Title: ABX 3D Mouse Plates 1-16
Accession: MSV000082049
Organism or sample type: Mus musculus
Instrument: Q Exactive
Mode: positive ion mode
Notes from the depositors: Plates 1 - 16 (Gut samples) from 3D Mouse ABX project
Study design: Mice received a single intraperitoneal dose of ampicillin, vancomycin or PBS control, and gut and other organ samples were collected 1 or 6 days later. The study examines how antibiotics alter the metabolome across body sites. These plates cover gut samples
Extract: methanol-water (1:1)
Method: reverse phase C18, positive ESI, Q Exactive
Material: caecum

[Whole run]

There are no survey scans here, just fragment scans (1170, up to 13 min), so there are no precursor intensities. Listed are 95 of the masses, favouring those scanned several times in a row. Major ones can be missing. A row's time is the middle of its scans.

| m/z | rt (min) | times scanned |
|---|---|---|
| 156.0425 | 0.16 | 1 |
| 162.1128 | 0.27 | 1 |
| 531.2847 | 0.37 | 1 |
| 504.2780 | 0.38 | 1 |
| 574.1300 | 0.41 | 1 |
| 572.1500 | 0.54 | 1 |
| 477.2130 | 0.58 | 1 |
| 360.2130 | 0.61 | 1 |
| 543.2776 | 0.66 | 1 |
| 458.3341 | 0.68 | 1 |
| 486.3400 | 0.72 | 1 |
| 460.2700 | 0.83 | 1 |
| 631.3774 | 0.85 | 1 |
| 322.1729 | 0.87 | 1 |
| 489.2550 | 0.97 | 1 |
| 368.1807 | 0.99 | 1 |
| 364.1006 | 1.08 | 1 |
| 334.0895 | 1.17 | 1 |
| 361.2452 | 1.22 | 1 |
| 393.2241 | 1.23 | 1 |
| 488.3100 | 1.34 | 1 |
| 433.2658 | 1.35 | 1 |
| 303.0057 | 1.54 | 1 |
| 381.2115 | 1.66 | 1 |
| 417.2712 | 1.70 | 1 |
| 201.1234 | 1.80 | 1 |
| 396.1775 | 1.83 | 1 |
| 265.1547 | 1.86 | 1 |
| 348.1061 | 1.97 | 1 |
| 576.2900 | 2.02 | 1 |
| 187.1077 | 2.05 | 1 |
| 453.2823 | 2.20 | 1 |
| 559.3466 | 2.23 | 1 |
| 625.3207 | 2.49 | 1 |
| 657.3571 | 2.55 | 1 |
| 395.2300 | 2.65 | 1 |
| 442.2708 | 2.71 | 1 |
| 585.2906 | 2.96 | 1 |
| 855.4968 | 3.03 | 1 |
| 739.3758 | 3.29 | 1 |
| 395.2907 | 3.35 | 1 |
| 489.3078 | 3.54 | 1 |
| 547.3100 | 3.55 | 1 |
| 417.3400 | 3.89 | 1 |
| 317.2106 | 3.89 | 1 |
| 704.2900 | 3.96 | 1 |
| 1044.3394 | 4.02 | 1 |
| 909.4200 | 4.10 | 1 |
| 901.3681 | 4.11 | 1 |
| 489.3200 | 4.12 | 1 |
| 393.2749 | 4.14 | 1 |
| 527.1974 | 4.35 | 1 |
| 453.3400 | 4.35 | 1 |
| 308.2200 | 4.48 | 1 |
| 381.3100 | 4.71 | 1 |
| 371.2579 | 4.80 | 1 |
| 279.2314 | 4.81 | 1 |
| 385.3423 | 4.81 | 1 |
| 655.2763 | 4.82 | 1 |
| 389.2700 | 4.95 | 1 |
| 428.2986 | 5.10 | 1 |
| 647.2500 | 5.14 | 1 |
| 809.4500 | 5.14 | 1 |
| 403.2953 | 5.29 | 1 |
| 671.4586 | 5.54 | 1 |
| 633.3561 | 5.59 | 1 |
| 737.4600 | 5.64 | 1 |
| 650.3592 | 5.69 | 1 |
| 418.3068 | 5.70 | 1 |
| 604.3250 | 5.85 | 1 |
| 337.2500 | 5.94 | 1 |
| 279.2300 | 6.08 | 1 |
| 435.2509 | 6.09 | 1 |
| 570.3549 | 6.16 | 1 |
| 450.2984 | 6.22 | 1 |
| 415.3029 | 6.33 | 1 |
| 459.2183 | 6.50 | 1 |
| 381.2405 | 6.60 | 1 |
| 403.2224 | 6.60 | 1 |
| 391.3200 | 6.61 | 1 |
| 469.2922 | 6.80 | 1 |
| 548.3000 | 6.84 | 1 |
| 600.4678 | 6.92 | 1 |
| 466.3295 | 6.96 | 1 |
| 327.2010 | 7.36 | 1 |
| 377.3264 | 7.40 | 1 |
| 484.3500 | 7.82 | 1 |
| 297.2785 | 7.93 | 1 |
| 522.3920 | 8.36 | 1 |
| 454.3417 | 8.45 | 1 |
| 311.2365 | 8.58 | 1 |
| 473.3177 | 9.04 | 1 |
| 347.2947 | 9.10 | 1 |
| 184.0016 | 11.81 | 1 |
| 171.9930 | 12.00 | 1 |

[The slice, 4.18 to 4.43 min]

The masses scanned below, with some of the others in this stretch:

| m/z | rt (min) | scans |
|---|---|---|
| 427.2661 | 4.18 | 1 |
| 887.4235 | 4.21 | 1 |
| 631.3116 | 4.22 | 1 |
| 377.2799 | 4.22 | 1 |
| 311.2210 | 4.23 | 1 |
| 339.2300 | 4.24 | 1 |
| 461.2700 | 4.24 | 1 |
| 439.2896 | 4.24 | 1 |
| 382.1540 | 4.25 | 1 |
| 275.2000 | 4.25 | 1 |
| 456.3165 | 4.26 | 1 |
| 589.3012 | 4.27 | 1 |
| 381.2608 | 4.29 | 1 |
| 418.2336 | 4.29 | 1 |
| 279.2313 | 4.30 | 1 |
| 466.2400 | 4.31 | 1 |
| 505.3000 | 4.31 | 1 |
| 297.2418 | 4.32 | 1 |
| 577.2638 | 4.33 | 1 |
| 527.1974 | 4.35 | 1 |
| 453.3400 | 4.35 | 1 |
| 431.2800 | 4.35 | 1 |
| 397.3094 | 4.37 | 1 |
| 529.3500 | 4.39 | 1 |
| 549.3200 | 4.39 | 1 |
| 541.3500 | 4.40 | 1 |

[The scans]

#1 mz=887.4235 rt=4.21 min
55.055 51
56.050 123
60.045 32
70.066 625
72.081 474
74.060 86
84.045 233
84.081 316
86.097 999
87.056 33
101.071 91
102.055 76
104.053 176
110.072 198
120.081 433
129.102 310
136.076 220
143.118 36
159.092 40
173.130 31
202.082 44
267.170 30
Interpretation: Fragments with one fitting formula: 120.081 C8H10N+, 86.097 C5H12N+, 84.081 C5H10N+, 72.081 C4H10N+, 70.066 C4H8N+. Commonly read as 120.081 (phenylalanine immonium), 86.097 (leucine or isoleucine immonium), 84.081 (lysine or pipecolate immonium), though other structures fit. No confident formula. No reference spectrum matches.

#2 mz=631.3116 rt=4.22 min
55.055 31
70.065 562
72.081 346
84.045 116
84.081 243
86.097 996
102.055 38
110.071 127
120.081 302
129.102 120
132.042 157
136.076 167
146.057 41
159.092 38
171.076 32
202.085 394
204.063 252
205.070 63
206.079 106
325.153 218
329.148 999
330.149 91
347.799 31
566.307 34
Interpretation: Fragments with one fitting formula: 120.081 C8H10N+, 86.097 C5H12N+, 84.081 C5H10N+, 72.081 C4H10N+, 70.065 C4H8N+. Commonly read as 120.081 (phenylalanine immonium), 86.097 (leucine or isoleucine immonium), 84.081 (lysine or pipecolate immonium), though other structures fit. No confident formula. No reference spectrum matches.

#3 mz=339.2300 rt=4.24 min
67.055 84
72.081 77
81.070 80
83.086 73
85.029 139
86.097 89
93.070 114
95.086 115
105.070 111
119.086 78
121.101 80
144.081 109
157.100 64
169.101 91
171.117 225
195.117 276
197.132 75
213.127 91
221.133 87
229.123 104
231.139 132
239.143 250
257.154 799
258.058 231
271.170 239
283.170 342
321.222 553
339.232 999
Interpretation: Fragments with one fitting formula: 171.117 C13H15+, 105.070 C8H9+, 95.086 C7H11+, 93.070 C7H9+, 85.029 C4H5O2+. No confident formula. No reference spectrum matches.

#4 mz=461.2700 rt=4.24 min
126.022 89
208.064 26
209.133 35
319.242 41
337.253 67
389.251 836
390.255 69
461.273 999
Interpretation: Tentative composition C21H42NaO9+. This scan alone may not settle the call. Confidence 0.72.
Candidates for C21H42O9 [M+Na]+, with the chance of each: CC(O)COC(C)COC(C)COC(C)COC(C)COC(C)COCCC(=O)O (0.15); CC(O)COC(C)COC(C)COC(C)COC(C)COC(C)COC(C)C(=O)O (in silico) (0.07); other (0.78)

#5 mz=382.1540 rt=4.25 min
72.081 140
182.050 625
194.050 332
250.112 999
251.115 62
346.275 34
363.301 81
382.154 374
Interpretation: Mass differences fit C5H8O4 to 250.112. [M+H]+ of C16H23N5O4S, probably CSc1nc(NCC=C(C)C)c2ncn(C3OC(CO)C(O)C3O)c2n1. Confidence 0.73.
Candidates for C16H23N5O4S [M+H]+, with the chance of each: CSc1nc(NCC=C(C)C)c2ncn(C3OC(CO)C(O)C3O)c2n1 (0.73); other (0.27)

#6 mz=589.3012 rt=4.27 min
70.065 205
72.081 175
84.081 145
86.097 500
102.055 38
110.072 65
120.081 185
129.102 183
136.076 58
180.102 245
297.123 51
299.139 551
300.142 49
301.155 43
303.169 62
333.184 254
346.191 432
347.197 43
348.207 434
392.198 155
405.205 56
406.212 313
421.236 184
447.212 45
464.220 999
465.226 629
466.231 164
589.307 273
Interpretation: Fragments: 464.220 C26H30N3O5+, 299.139 C17H19N2O3+, 86.097 C5H12N+. Tentative composition C33H41N4O6+. Confidence 0.59.
Candidates for C33H40N4O6 [M+H]+, with the chance of each: CC=C1C(=CC2=NC(=Cc3[nH]c(CC4NC(=O)C(CC)=C4C)c(C)c3CCC(=O)O)C(CCC(=O)O)=C2C)NC(=O)C1C (in silico) (0.11); other (0.89)

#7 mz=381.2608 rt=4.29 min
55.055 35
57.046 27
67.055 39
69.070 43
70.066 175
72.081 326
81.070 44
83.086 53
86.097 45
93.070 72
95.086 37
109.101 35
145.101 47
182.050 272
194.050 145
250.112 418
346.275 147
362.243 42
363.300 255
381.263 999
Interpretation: Fragments with one fitting formula: 145.101 C11H13+, 93.070 C7H9+, 83.086 C6H11+, 72.081 C4H10N+, 70.066 C4H8N+. Commonly read as 70.066 (proline immonium), though other structures fit. No confident formula. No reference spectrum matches.

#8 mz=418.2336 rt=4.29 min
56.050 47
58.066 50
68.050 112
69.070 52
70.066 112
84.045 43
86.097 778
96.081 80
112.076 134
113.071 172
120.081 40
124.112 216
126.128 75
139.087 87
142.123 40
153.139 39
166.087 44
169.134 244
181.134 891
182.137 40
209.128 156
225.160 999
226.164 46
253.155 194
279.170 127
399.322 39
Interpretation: Ranked ion formulas (unconfirmed): C22H32N3O5+ 0.64. The first would be C22H31N3O5 as [M+H]+. If C22H32N3O5+: fragment formulas: 225.160 C12H21N2O2+, 181.134 C10H17N2O+. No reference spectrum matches.

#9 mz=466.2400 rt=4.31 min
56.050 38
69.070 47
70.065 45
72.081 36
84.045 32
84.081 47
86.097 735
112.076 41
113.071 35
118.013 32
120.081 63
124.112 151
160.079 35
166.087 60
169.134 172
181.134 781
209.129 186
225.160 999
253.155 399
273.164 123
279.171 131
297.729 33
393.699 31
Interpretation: Fragments with one fitting formula: 169.134 C9H17N2O+, 166.087 C9H12NO2+, 124.112 C8H14N+, 120.081 C8H10N+, 86.097 C5H12N+. Commonly read as 86.097 (leucine or isoleucine immonium), though other structures fit. No confident formula. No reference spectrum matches.

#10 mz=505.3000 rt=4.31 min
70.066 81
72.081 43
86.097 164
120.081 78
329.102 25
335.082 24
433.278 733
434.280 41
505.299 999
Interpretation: Fragments with one fitting formula: 120.081 C8H10N+, 86.097 C5H12N+, 72.081 C4H10N+, 70.066 C4H8N+. Commonly read as 86.097 (leucine or isoleucine immonium), though other structures fit. No confident formula. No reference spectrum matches.

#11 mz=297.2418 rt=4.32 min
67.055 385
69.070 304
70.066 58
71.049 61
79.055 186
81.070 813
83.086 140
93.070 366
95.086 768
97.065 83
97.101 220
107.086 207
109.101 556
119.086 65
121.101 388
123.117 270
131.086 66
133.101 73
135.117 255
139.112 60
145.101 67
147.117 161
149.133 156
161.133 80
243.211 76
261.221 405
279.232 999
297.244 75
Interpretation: Mass differences fit H2O to 279.232, 2 H2O to 261.221. Tentatively the lipid FA 18:1;O2 (C18H34O4, [M+H-H2O]+). Confidence 0.55.

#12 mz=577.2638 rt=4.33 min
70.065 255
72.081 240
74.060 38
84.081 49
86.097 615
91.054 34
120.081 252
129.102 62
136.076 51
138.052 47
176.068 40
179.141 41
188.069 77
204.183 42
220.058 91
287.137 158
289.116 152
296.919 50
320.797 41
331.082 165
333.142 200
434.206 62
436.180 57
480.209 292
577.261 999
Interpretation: Fragments with one fitting formula: 136.076 C8H10NO+, 120.081 C8H10N+, 86.097 C5H12N+, 72.081 C4H10N+, 70.065 C4H8N+. Commonly read as 120.081 (phenylalanine immonium), 86.097 (leucine or isoleucine immonium), 70.065 (proline immonium), though other structures fit. No confident formula. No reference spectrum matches.

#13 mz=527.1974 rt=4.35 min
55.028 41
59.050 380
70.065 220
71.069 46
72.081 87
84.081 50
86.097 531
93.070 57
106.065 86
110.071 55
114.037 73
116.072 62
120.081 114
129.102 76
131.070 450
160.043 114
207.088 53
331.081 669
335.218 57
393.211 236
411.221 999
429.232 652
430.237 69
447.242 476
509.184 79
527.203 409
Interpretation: Mass differences fit SO3 to 447.242. Fragments with one fitting formula: 131.070 C6H11O3+, 120.081 C8H10N+, 86.097 C5H12N+, 70.065 C4H8N+, 59.050 C3H7O+. Commonly read as 86.097 (leucine or isoleucine immonium), 70.065 (proline immonium), though other structures fit. No confident formula. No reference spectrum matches.

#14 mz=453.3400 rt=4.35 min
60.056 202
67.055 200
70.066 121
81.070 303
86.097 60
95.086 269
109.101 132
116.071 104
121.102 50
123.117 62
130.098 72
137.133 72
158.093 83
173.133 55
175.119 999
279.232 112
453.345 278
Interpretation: Fragments with one fitting formula: 109.101 C8H13+, 95.086 C7H11+, 81.070 C6H9+, 70.066 C4H8N+, 67.055 C5H7+. No confident formula. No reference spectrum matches.

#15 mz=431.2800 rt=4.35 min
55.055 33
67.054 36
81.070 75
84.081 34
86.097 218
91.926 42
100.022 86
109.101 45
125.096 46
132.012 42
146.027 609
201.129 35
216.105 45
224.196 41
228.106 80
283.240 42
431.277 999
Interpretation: Fragments with one fitting formula: 109.101 C8H13+, 86.097 C5H12N+, 84.081 C5H10N+, 81.070 C6H9+, 67.054 C5H7+. Commonly read as 86.097 (leucine or isoleucine immonium), though other structures fit. No confident formula. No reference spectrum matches.

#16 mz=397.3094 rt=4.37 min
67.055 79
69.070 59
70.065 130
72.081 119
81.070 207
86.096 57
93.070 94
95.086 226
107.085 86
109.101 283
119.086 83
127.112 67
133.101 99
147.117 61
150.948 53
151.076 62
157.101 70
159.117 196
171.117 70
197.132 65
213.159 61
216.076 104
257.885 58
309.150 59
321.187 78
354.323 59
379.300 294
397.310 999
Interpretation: Mass differences fit H2O to 379.300. Fragments with one fitting formula: 159.117 C12H15+, 109.101 C8H13+, 95.086 C7H11+, 81.070 C6H9+, 70.065 C4H8N+. Commonly read as 70.065 (proline immonium), though other structures fit. No confident formula. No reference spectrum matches.

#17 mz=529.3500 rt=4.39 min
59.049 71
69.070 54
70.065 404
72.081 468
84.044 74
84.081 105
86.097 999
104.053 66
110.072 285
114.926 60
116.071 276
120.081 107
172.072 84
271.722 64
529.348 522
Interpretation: Fragments with one fitting formula: 120.081 C8H10N+, 116.071 C5H10NO2+, 86.097 C5H12N+, 72.081 C4H10N+, 70.065 C4H8N+. Commonly read as 86.097 (leucine or isoleucine immonium), 70.065 (proline immonium), though other structures fit. No confident formula. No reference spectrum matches.

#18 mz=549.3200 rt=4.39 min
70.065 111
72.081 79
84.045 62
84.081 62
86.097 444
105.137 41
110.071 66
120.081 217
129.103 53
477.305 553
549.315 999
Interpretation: Fragments with one fitting formula: 120.081 C8H10N+, 110.071 C5H8N3+, 86.097 C5H12N+, 72.081 C4H10N+, 70.065 C4H8N+. Commonly read as 120.081 (phenylalanine immonium), 86.097 (leucine or isoleucine immonium), 70.065 (proline immonium), though other structures fit. No confident formula. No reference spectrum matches.

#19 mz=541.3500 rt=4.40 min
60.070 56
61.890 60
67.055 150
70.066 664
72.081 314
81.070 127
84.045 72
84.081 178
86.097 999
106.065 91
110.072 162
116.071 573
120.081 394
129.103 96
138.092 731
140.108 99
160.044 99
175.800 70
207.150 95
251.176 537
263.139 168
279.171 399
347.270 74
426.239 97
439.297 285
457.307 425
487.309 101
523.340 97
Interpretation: Tentative composition C28H49N2O8+. Another ion of the same compound would help confirm this. Confidence 0.53.

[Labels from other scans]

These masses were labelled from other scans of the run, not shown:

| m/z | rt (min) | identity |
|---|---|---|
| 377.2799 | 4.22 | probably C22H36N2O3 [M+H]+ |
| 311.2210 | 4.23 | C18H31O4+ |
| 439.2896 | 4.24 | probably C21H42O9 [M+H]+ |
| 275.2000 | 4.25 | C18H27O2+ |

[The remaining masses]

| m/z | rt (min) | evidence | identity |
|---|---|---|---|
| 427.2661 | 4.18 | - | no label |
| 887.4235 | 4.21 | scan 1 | no label |
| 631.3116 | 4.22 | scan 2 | no label |
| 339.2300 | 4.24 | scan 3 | no label |
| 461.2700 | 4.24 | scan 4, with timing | probably [M+Na]+ of the molecule that gives 439.2896 (C21H42O9) |
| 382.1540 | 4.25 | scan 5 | likely CSc1nc(NCC=C(C)C)c2ncn(C3OC(CO)C(O)C3O)c2n1, C16H23N5O4S [M+H]+ |
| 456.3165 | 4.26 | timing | probably [M+NH4]+ of the molecule that gives 439.2896 (C21H42O9) |
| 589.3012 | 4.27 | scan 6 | tentatively C33H41N4O6+ |
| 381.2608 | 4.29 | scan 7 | no label |
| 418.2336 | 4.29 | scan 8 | no label |
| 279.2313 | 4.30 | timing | probably [M+H-2H2O]+ of the molecule that gives 297.2418 (tentatively FA 18:1;O2) |
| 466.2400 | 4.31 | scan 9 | no label |
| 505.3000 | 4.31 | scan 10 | no label |
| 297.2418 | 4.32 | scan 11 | tentatively FA 18:1;O2, C18H34O4 [M+H-H2O]+ |
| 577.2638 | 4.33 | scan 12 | no label |
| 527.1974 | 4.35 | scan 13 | no label |
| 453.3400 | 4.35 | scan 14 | no label |
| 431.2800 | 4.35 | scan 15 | no label |
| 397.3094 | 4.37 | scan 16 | no label |
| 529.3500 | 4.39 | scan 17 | no label |
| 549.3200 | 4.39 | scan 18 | no label |
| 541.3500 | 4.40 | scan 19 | tentatively C28H49N2O8+ |

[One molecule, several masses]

- At 4.24 min, 3 masses probably come from one molecule, C21H42O9: 439.2896 [M+H]+, 461.2700 [M+Na]+ and 456.3165 [M+NH4]+.
- At 4.32 min, 2 masses probably come from one molecule, tentatively FA 18:1;O2 (C18H34O4): 297.2418 [M+H-H2O]+ and 279.2313 [M+H-2H2O]+.